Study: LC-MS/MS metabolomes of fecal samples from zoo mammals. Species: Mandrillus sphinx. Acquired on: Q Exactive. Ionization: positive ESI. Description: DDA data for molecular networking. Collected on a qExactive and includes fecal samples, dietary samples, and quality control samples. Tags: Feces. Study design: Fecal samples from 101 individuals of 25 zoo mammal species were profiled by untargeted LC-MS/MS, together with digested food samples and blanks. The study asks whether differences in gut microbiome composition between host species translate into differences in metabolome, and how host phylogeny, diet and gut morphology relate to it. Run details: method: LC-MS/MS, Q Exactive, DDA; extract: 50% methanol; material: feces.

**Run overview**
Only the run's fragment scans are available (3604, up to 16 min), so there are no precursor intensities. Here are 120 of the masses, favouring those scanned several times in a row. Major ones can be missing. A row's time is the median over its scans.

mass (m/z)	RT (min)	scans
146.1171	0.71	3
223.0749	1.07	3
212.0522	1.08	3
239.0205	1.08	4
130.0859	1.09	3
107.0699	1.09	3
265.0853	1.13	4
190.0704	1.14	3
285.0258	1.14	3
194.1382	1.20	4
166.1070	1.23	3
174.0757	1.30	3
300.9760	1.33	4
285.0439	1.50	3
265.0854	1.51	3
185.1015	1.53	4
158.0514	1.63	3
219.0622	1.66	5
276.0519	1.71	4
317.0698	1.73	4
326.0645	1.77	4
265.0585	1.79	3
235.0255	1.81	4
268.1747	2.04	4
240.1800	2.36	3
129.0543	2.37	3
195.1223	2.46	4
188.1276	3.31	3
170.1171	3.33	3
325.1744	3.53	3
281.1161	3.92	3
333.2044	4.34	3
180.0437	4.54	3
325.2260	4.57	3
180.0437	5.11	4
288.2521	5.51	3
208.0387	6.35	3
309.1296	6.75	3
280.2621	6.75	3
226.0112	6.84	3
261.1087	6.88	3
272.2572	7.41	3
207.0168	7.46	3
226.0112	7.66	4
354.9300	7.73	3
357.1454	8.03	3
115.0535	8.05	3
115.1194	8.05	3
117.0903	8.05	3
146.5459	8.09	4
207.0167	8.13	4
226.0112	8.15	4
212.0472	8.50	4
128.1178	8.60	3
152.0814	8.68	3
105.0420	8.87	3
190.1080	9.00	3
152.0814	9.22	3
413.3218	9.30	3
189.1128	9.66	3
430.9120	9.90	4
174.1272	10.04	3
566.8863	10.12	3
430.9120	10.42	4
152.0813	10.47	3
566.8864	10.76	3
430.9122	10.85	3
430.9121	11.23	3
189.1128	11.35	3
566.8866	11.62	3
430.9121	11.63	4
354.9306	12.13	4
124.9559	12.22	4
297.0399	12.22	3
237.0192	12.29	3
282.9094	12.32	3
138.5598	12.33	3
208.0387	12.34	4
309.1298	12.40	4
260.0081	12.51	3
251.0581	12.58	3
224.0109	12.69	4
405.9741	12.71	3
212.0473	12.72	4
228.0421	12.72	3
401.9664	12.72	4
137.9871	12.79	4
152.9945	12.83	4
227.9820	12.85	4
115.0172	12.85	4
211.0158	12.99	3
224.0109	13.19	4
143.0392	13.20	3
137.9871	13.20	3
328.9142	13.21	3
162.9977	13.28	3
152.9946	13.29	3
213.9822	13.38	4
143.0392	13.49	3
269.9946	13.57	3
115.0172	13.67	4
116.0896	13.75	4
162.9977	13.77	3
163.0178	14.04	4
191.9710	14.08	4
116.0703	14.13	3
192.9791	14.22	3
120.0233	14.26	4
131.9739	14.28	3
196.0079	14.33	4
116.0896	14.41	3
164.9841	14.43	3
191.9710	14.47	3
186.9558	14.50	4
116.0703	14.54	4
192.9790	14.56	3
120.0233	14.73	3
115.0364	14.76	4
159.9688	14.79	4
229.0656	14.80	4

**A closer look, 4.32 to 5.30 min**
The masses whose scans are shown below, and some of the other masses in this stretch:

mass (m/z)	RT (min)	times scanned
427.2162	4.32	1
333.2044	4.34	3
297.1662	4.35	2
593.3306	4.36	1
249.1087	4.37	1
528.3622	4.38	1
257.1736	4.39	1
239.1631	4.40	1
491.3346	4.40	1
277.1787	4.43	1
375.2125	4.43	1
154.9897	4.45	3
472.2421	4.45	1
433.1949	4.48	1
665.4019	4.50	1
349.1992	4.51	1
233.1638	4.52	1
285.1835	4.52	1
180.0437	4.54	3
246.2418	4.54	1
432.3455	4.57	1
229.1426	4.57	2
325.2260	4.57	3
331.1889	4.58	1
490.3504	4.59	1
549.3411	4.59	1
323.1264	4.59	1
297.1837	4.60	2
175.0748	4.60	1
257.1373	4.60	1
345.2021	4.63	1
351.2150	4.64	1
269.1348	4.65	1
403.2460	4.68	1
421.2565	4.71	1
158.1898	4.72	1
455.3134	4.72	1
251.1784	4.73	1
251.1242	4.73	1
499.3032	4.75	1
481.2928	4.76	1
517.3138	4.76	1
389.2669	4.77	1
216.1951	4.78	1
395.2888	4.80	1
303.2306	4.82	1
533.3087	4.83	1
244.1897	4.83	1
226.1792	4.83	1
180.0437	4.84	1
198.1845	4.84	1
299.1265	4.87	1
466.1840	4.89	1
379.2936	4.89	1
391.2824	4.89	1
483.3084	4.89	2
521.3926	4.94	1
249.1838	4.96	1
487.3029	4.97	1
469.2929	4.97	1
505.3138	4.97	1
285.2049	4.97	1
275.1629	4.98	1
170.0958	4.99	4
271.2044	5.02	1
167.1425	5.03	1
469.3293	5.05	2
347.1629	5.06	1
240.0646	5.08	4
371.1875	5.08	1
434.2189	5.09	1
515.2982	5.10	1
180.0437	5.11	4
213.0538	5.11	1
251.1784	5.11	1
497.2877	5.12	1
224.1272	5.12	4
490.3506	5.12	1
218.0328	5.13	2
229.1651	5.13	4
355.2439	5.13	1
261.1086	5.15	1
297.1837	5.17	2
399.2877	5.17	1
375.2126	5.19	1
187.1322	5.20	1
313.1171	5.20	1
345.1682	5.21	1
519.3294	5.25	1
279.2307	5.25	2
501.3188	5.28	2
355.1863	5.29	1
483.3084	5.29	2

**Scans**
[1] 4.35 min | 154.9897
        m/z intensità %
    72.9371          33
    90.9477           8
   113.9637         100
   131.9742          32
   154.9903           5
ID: Reads as inorganic or metal-containing ion. (p = 0.80)

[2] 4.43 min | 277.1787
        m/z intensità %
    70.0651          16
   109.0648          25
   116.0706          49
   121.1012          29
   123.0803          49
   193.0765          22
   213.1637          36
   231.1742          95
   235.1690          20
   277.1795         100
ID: Neutral losses: C2H2O to 235.1690, CH2O2 to 231.1742, CH2O2 + H2O to 213.1637. By mass alone: 123.0803 C8H11O+, 121.1012 C9H13+, 109.0648 C7H9O+, 70.0651 C4H8N+. Possible markers: 70.0651 (proline immonium). Formula: undetermined. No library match.

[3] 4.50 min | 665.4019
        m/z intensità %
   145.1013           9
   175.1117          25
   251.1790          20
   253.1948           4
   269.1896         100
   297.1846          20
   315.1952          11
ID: The ion is C40H57O8+. (p = 0.94).
Fragment ions: m/z 315.1952 C20H27O3+; m/z 297.1846 C20H25O2+; m/z 269.1896 C19H25O+; m/z 251.1790 C19H23+; m/z 175.1117 C12H15O+; m/z 145.1013 C11H13+

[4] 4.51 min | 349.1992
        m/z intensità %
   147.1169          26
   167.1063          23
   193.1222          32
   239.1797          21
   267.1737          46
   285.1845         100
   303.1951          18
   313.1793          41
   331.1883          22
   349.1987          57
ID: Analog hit: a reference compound | C=CC1(C)CC(O)C2(CCC3C(C)(C(=O)O)CCCC3(C)C2=O)C1 | [M+H]+ | delta +13.9793 | +O -H2. Ion C20H29O5+, neutral C20H28O5. The scaffold is a hypothesis.
Fragment ions: m/z 349.1987 C20H29O5+ (precursor); m/z 313.1793 C20H25O3+; m/z 303.1951 C19H27O3+; m/z 285.1845 C19H25O2+; m/z 267.1737 C19H23O+; m/z 193.1222 C12H17O2+; m/z 147.1169 C11H15+

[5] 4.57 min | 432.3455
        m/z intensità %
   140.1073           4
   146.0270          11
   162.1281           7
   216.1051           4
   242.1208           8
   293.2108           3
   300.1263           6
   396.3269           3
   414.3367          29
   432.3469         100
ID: Likely formula C27H45NO3 ([M+H]+, ion C27H46NO3+). (p = 0.90). Class: Steroids and steroid derivatives.
Chance of each structure for C27H45NO3 [M+H]+: 6% CC1CNC2C(C)C3C(CC4C5CCC6CC(O)CCC6(C)C5CCC43C)OC2(O)C1; 6% Peimine, CC1CCC2N(C1)CC1C3CC4C(CC(O)C5CC(O)CCC54C)C3CCC1C2(C)O; 88% other
Fragment ions: m/z 432.3469 C27H46NO3+ (precursor); m/z 414.3367 C27H44NO2+; m/z 396.3269 C27H42NO+; m/z 293.2108 C18H29O3+; m/z 162.1281 C11H16N+; m/z 140.1073 C8H14NO+

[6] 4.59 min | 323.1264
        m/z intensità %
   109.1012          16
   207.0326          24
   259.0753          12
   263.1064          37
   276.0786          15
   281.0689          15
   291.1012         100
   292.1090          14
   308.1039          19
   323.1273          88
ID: The ion is C20H19O4+. (p = 1.00).
Fragment ions: m/z 323.1273 C20H19O4+ (precursor); m/z 308.1039 C19H16O4+•; m/z 292.1090 C19H16O3+•; m/z 291.1012 C19H15O3+; m/z 276.0786 C18H12O3+•; m/z 263.1064 C18H15O2+; m/z 259.0753 C18H11O2+; m/z 109.1012 C8H13+

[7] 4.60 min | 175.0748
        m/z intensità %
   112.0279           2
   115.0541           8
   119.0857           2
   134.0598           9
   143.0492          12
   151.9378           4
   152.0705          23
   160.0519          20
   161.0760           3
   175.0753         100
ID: Ion formula probably C11H11O2+. (p = 0.84).
Fragment ions: m/z 175.0753 C11H11O2+ (precursor); m/z 160.0519 C10H8O2+•; m/z 143.0492 C10H7O+; m/z 119.0857 C9H11+; m/z 115.0541 C9H7+

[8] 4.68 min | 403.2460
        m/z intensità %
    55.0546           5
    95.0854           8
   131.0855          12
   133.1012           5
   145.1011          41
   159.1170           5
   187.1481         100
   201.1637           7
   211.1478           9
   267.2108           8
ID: The ion is C24H35O5+. (p = 0.94).
Fragment ions: m/z 267.2108 C20H27+; m/z 211.1478 C16H19+; m/z 201.1637 C15H21+; m/z 187.1481 C14H19+; m/z 159.1170 C12H15+; m/z 145.1011 C11H13+; m/z 133.1012 C10H13+; m/z 131.0855 C10H11+; m/z 95.0854 C7H11+; m/z 55.0546 C4H7+

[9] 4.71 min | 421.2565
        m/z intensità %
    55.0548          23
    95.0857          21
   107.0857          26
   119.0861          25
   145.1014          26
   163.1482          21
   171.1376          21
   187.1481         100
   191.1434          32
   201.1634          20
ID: Ion formula probably C24H37O6+. (p = 0.89).
Fragment ions: m/z 201.1634 C15H21+; m/z 191.1434 C13H19O+; m/z 187.1481 C14H19+; m/z 171.1376 C10H19O2+; m/z 163.1482 C12H19+; m/z 145.1014 C11H13+; m/z 119.0861 C9H11+; m/z 107.0857 C8H11+; m/z 95.0857 C7H11+; m/z 55.0548 C4H7+

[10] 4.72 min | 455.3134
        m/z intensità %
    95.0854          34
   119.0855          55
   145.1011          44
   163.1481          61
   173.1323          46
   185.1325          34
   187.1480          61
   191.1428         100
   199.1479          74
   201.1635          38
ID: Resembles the [M+H]+ spectrum of a known compound (C=C(C)C1CCC2(C(=O)O)CCC3(C)C(CCC4C5(C)CCC(=O)C(C)(C)C5C(O)CC43C)C12, m/z 471.3469); the precursor differs by -CH4. That gives C29H42O4 ([M+H]+). The scaffold is a hypothesis.
Fragment ions: m/z 201.1635 C15H21+; m/z 199.1479 C15H19+; m/z 187.1480 C14H19+; m/z 185.1325 C14H17+; m/z 173.1323 C13H17+; m/z 163.1481 C12H19+; m/z 145.1011 C11H13+; m/z 119.0855 C9H11+; m/z 95.0854 C7H11+

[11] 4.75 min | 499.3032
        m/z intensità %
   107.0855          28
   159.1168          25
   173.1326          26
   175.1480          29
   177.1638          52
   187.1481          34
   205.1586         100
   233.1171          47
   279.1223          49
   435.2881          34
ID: Likely formula C30H42O6 ([M+H]+, ion C30H43O6+). (p = 0.88).
Fragment ions: m/z 435.2881 C29H39O3+; m/z 279.1223 C15H19O5+; m/z 233.1171 C14H17O3+; m/z 205.1586 C14H21O+; m/z 187.1481 C14H19+; m/z 177.1638 C13H21+; m/z 175.1480 C13H19+; m/z 173.1326 C13H17+; m/z 159.1168 C12H15+; m/z 107.0855 C8H11+

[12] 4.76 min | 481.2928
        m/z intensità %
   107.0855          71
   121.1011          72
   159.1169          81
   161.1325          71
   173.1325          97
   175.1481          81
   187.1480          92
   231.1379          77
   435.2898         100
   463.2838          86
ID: Comes out with scan 11, and together they fit one molecule, C30H42O6, as [M+H]+ there and [M+H-H2O]+ here. The ion is then C30H41O5+.
Fragment ions: m/z 463.2838 C30H39O4+; m/z 435.2898 C29H39O3+; m/z 231.1379 C15H19O2+; m/z 187.1480 C14H19+; m/z 175.1481 C13H19+; m/z 173.1325 C13H17+; m/z 161.1325 C12H17+; m/z 159.1169 C12H15+; m/z 121.1011 C9H13+; m/z 107.0855 C8H11+

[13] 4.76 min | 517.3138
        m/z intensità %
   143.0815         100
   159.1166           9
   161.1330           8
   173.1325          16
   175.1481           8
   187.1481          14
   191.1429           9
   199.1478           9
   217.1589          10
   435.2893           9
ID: Likely formula C30H44O7 ([M+H]+, ion C30H45O7+). Much of the strong signal is not assigned to this ion.

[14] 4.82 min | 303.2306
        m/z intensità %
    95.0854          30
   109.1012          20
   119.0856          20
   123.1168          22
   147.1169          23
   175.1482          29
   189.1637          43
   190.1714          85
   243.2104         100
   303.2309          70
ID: The ion is C20H31O2+. (p = 1.00).
Fragment ions: m/z 303.2309 C20H31O2+ (precursor); m/z 243.2104 C18H27+; m/z 190.1714 C14H22+•; m/z 189.1637 C14H21+; m/z 175.1482 C13H19+; m/z 147.1169 C11H15+; m/z 123.1168 C9H15+; m/z 119.0856 C9H11+; m/z 109.1012 C8H13+; m/z 95.0854 C7H11+

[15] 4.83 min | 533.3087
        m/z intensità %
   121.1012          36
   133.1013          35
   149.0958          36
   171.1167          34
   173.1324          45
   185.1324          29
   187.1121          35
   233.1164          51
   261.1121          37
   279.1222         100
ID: Likely formula C30H44O8 ([M+H]+, ion C30H45O8+). (p = 0.90).
Fragment ions: m/z 279.1222 C15H19O5+; m/z 261.1121 C15H17O4+; m/z 233.1164 C14H17O3+; m/z 187.1121 C13H15O+; m/z 185.1324 C14H17+; m/z 173.1324 C13H17+; m/z 171.1167 C13H15+; m/z 149.0958 C10H13O+; m/z 133.1013 C10H13+; m/z 121.1012 C9H13+

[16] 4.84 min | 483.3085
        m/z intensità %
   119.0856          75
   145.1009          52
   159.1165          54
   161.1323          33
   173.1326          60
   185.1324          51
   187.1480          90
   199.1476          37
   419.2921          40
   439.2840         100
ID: The ion is C30H43O5+. (p = 1.00).
Fragment ions: m/z 439.2840 C28H39O4+; m/z 199.1476 C15H19+; m/z 187.1480 C14H19+; m/z 185.1324 C14H17+; m/z 173.1326 C13H17+; m/z 161.1323 C12H17+; m/z 159.1165 C12H15+; m/z 145.1009 C11H13+; m/z 119.0856 C9H11+

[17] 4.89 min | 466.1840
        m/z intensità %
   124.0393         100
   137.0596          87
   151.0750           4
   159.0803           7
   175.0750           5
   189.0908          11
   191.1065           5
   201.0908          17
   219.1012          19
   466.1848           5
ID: The ion is C26H28NO7+. (p = 0.99).
Fragment ions: m/z 466.1848 C26H28NO7+ (precursor); m/z 219.1012 C13H15O3+; m/z 201.0908 C13H13O2+; m/z 191.1065 C12H15O2+; m/z 189.0908 C12H13O2+; m/z 175.0750 C11H11O2+; m/z 159.0803 C11H11O+; m/z 137.0596 C8H9O2+; m/z 124.0393 C6H6NO2+

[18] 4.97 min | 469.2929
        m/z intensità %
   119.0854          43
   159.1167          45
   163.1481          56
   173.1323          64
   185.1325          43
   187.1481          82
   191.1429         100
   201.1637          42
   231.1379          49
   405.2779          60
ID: The ion is C29H41O5+. (p = 0.99).
Fragment ions: m/z 405.2779 C28H37O2+; m/z 231.1379 C15H19O2+; m/z 201.1637 C15H21+; m/z 191.1429 C13H19O+; m/z 187.1481 C14H19+; m/z 185.1325 C14H17+; m/z 173.1323 C13H17+; m/z 163.1481 C12H19+; m/z 159.1167 C12H15+; m/z 119.0854 C9H11+

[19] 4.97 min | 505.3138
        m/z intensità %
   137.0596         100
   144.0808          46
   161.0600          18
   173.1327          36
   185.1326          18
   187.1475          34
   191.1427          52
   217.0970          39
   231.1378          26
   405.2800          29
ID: Ion formula probably C29H45O7+. (p = 0.64).
Fragment ions: m/z 231.1378 C15H19O2+; m/z 191.1427 C13H19O+; m/z 187.1475 C14H19+; m/z 185.1326 C14H17+; m/z 173.1327 C13H17+; m/z 161.0600 C10H9O2+; m/z 137.0596 C8H9O2+

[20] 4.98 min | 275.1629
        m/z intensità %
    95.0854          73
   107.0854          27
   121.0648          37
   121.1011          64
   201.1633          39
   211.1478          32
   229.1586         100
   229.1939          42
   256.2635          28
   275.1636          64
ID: The ion is C17H23O3+. (p = 1.00).
Chance of each structure for C17H22O3 [M+H]+: 37% Podocarpic acid, CC1(C(=O)O)CCCC2(C)c3cc(O)ccc3CCC12; 6% 13-Hydroxy-8,11,13-podocarpatrien-18-oic acid, CC1(C(=O)O)CCCC2(C)c3ccc(O)cc3CCC12; 5% CC12CCC(=O)C=C1CCC1C2=CCCC1(C)C(=O)O; 52% other
Fragment ions: m/z 275.1636 C17H23O3+ (precursor); m/z 229.1586 C16H21O+; m/z 211.1478 C16H19+; m/z 201.1633 C15H21+; m/z 121.1011 C9H13+; m/z 121.0648 C8H9O+; m/z 107.0854 C8H11+; m/z 95.0854 C7H11+

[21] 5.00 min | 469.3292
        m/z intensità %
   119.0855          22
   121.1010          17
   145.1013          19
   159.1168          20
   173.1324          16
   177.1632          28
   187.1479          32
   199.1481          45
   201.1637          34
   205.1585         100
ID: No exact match. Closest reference: arjunic acid, CC1(C)CCC2(C(=O)O)CCC3(C)C(=CCC4C5(C)CC(O)C(O)C(C)(C)C5CCC43C)C2C1O ([M+H-H2O]+ 471.3469), shifted by -2.0157 (-H2). That gives C30H45O4+. The formula is firmer than the structure.
Fragment ions: m/z 205.1585 C14H21O+; m/z 201.1637 C15H21+; m/z 199.1481 C15H19+; m/z 187.1479 C14H19+; m/z 177.1632 C13H21+; m/z 173.1324 C13H17+; m/z 159.1168 C12H15+; m/z 145.1013 C11H13+; m/z 121.1010 C9H13+; m/z 119.0855 C9H11+

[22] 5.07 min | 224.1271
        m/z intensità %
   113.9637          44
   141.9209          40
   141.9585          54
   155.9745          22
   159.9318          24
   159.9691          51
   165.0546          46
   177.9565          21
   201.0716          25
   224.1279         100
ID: Ion formula probably C12H18NO3+. The call may need more than this one scan. Much of the strong signal is not assigned to this ion.

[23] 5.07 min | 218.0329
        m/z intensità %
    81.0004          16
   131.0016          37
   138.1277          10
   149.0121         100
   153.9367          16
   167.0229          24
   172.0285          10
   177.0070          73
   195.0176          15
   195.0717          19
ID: Reads as metal adduct ion. (p = 0.84)

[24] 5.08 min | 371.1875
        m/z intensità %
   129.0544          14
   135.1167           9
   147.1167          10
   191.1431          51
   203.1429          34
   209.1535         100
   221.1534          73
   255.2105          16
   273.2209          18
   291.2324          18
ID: Neutral losses: SO3 to 291.2324. Ranked ion formulas (unconfirmed): C19H31O5S+, score 0.72. Assuming C19H31O5S+: assigned product ions: 291.2324 C19H31O2+, 273.2209 C19H29O+, 221.1534 C14H21O2+, 209.1535 C13H21O2+, 203.1429 C14H19O+, 191.1431 C13H19O+, 147.1167 C11H15+, 135.1167 C10H15+, 129.0544 C6H9O3+. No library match.

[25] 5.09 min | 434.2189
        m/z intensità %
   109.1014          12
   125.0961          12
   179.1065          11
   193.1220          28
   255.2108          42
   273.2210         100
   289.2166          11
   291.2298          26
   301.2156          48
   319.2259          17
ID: Likely formula C20H32O7S ([M+NH4]+, ion C20H36NO7S+). (p = 0.76).
Fragment ions: m/z 289.2166 C19H29O2+; m/z 273.2210 C19H29O+; m/z 255.2108 C19H27+; m/z 193.1220 C12H17O2+; m/z 179.1065 C11H15O2+; m/z 125.0961 C8H13O+; m/z 109.1014 C8H13+

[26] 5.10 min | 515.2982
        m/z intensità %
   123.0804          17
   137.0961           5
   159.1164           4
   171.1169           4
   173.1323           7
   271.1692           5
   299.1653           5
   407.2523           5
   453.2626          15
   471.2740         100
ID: Ion formula probably C30H43O7+. (p = 0.82).
Fragment ions: m/z 471.2740 C28H39O6+; m/z 453.2626 C28H37O5+; m/z 271.1692 C18H23O2+; m/z 173.1323 C13H17+; m/z 171.1169 C13H15+; m/z 159.1164 C12H15+; m/z 137.0961 C9H13O+; m/z 123.0804 C8H11O+

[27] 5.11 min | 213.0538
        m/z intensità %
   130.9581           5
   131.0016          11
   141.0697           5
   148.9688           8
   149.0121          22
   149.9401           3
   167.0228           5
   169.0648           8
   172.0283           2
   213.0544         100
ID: The ion is C13H9O3+.

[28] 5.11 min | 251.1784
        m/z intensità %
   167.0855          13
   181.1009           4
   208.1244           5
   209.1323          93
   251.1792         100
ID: The ion is C19H23+. (p = 1.00).
Fragment ions: m/z 251.1792 C19H23+ (precursor); m/z 209.1323 C16H17+; m/z 181.1009 C14H13+; m/z 167.0855 C13H11+

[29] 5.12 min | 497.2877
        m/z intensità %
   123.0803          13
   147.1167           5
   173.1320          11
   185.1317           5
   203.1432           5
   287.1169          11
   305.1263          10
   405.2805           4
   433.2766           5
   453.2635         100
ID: The ion is C30H41O6+. (p = 0.97).
Fragment ions: m/z 453.2635 C28H37O5+; m/z 203.1432 C14H19O+; m/z 185.1317 C14H17+; m/z 173.1320 C13H17+; m/z 147.1167 C11H15+; m/z 123.0803 C8H11O+

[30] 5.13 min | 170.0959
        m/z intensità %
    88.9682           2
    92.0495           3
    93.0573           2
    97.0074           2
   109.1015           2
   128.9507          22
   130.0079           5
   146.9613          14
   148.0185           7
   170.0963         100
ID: Ion formula probably C12H12N+.

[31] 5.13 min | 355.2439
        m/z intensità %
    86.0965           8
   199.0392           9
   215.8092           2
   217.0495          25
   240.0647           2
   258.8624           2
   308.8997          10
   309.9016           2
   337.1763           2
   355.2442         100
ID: By mass alone: 86.0965 C5H12N+. Possible markers: 86.0965 (leucine or isoleucine immonium). Formula: undetermined. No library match.

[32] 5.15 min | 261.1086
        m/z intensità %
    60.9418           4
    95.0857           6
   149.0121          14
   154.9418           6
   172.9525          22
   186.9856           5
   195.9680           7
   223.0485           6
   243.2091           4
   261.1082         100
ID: By mass alone: 95.0857 C7H11+. Formula: undetermined. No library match.

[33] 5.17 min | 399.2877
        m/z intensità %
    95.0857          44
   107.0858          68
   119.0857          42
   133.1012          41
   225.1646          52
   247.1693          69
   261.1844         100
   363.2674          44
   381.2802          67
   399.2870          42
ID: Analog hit: 3-Dehydrocholic acid | CC(CCC(=O)O)C1CCC2C3C(O)CC4CC(=O)CCC4(C)C3CC(O)C12C | [M+H-2H2O]+ | delta +28.0313 | +C2H4. That gives C26H39O3+. The formula is firmer than the structure.
Fragment ions: m/z 399.2870 C26H39O3+ (precursor); m/z 363.2674 C26H35O+; m/z 261.1844 C17H25O2+; m/z 247.1693 C16H23O2+; m/z 225.1646 C17H21+; m/z 133.1012 C10H13+; m/z 119.0857 C9H11+; m/z 107.0858 C8H11+; m/z 95.0857 C7H11+

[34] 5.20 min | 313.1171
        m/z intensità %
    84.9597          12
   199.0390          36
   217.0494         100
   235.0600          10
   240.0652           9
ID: Ranked ion formulas (unconfirmed): C17H17N2O4+, score 0.83. The first would be C17H16N2O4 as [M+H]+. Assuming C17H17N2O4+: assigned ions: 240.0652 C14H10NO3+, 217.0494 C12H9O4+, 199.0390 C12H7O3+. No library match.

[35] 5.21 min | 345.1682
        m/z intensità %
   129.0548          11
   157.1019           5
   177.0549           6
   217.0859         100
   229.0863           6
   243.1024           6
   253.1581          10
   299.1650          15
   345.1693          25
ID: Likely formula C20H24O5 ([M+H]+, ion C20H25O5+). (p = 0.98). Class: Prenol lipids.
Chance of each structure for C20H24O5 [M+H]+: 19% CC(C(=O)O)c1ccc2c(c1)C(=O)CC1C(C)(C(=O)O)CCCC21C (in silico); 5% CC1(C(=O)O)CCCC2(C)C3=C(CCC12)C(=O)C1=C(CC3)C(=O)OC1; 76% other
Fragment ions: m/z 345.1693 C20H25O5+ (precursor); m/z 299.1650 C19H23O3+; m/z 253.1581 C18H21O+; m/z 243.1024 C15H15O3+; m/z 229.0863 C14H13O3+; m/z 217.0859 C13H13O3+; m/z 177.0549 C10H9O3+; m/z 157.1019 C12H13+; m/z 129.0548 C6H9O3+

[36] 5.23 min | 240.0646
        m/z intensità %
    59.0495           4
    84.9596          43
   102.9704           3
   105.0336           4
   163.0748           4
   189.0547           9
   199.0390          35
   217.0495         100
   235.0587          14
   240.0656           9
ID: Reads as calcium adduct ion (CaC8H14N3O3+). (p = 0.84)

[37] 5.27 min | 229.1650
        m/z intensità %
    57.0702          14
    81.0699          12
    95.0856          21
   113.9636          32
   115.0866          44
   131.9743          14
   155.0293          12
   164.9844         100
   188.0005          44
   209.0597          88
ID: The ion is C10H21N4O2+. This scan alone may not settle the call. Much of the strong signal is not assigned to this ion.

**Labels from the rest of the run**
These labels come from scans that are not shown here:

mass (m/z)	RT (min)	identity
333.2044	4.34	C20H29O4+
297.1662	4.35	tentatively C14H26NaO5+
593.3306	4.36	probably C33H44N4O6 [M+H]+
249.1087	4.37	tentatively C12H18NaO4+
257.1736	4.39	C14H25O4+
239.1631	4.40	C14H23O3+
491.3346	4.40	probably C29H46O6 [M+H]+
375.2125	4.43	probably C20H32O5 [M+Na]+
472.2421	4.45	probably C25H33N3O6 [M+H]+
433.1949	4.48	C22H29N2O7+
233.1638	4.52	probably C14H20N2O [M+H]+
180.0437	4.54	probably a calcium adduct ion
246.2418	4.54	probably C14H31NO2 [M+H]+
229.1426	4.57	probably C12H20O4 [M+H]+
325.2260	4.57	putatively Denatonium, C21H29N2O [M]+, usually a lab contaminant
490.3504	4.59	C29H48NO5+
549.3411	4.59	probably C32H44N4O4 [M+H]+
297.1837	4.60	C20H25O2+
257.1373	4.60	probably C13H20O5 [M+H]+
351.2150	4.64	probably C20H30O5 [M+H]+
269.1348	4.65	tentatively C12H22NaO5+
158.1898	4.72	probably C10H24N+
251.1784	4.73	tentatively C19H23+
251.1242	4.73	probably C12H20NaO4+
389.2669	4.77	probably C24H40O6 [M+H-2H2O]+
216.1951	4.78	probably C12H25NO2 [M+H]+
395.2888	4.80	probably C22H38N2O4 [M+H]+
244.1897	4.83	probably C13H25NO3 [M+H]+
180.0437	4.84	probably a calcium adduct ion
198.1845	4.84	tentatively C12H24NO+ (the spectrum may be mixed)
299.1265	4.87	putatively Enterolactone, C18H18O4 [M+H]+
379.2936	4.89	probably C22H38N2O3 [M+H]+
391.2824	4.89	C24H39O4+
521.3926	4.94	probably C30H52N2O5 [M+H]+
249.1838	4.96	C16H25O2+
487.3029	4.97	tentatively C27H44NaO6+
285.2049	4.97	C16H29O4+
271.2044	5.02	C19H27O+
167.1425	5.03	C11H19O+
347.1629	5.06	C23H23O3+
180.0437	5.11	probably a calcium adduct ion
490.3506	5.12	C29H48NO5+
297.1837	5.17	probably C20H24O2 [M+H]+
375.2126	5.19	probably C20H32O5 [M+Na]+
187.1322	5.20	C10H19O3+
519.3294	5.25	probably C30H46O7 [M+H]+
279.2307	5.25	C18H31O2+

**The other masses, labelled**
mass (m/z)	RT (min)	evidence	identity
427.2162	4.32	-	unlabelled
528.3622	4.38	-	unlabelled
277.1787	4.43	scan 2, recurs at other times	unlabelled (perhaps background, or a peak's tail)
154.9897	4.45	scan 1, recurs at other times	probably an inorganic or metal-containing ion (perhaps background, or a peak's tail)
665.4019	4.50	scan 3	C40H57O8+
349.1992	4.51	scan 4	probably C20H28O5 [M+H]+
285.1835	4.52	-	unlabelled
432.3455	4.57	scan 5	probably C27H45NO3 [M+H]+
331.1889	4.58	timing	probably [M+H-H2O]+ of the molecule that gives 349.1992 (C20H28O5)
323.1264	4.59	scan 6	C20H19O4+
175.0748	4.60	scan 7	tentatively C11H11O2+
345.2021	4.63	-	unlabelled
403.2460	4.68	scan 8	C24H35O5+
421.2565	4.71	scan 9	tentatively C24H37O6+
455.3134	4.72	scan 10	probably C29H42O4 [M+H]+
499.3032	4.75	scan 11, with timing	probably [M+H-H2O]+ of the molecule that gives 517.3138 (C30H44O7)
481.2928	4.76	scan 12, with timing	probably [M+H-2H2O]+ of the molecule that gives 517.3138 (C30H44O7)
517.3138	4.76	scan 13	probably C30H44O7 [M+H]+ (the spectrum may be mixed)
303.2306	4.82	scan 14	C20H31O2+
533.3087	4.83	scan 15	probably C30H44O8 [M+H]+
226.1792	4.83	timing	probably [M+H-H2O]+ of the molecule that gives 244.1897 (C13H25NO3)
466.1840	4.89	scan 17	C26H28NO7+
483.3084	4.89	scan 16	C30H43O5+
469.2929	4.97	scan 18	C29H41O5+
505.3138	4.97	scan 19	tentatively C29H45O7+
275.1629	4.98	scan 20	C17H23O3+
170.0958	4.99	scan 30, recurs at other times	tentatively C12H12N+ (perhaps background, or a peak's tail)
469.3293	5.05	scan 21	C30H45O4+
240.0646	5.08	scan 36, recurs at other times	probably a calcium adduct ion (perhaps background, or a peak's tail)
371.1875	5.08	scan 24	unlabelled
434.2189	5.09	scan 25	probably C20H32O7S [M+NH4]+
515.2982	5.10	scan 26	tentatively C30H43O7+
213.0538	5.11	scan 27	probably C13H9O3+
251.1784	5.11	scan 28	C19H23+
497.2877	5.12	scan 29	C30H41O6+
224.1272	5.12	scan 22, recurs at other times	tentatively C12H18NO3+ (the spectrum may be mixed) (perhaps background, or a peak's tail)
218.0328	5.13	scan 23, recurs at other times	probably a metal adduct ion (perhaps background, or a peak's tail)
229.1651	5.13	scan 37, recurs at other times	probably C10H21N4O2+ (the spectrum may be mixed) (perhaps background, or a peak's tail)
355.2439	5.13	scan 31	unlabelled
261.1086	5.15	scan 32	unlabelled
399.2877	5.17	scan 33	C26H39O3+
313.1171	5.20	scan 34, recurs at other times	unlabelled (perhaps background, or a peak's tail)
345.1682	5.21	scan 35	probably C20H24O5 [M+H]+
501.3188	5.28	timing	probably [M+H-H2O]+ of the molecule that gives 519.3294 (C30H46O7)
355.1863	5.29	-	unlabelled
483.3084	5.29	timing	probably [M+H-2H2O]+ of the molecule that gives 519.3294 (C30H46O7)

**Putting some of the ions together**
- At 4.51 min, 2 masses probably come from one molecule, C20H28O5: 349.1992 [M+H]+ and 331.1889 [M+H-H2O]+.
- At 4.76 min, 3 masses probably come from one molecule, C30H44O7: 517.3138 [M+H]+, 499.3032 [M+H-H2O]+ and 481.2928 [M+H-2H2O]+.
- At 4.83 min, 2 masses probably come from one molecule, C13H25NO3: 244.1897 [M+H]+ and 226.1792 [M+H-H2O]+.
- At 5.25 min, 3 masses probably come from one molecule, C30H46O7: 519.3294 [M+H]+, 501.3188 [M+H-H2O]+ and 483.3084 [M+H-2H2O]+.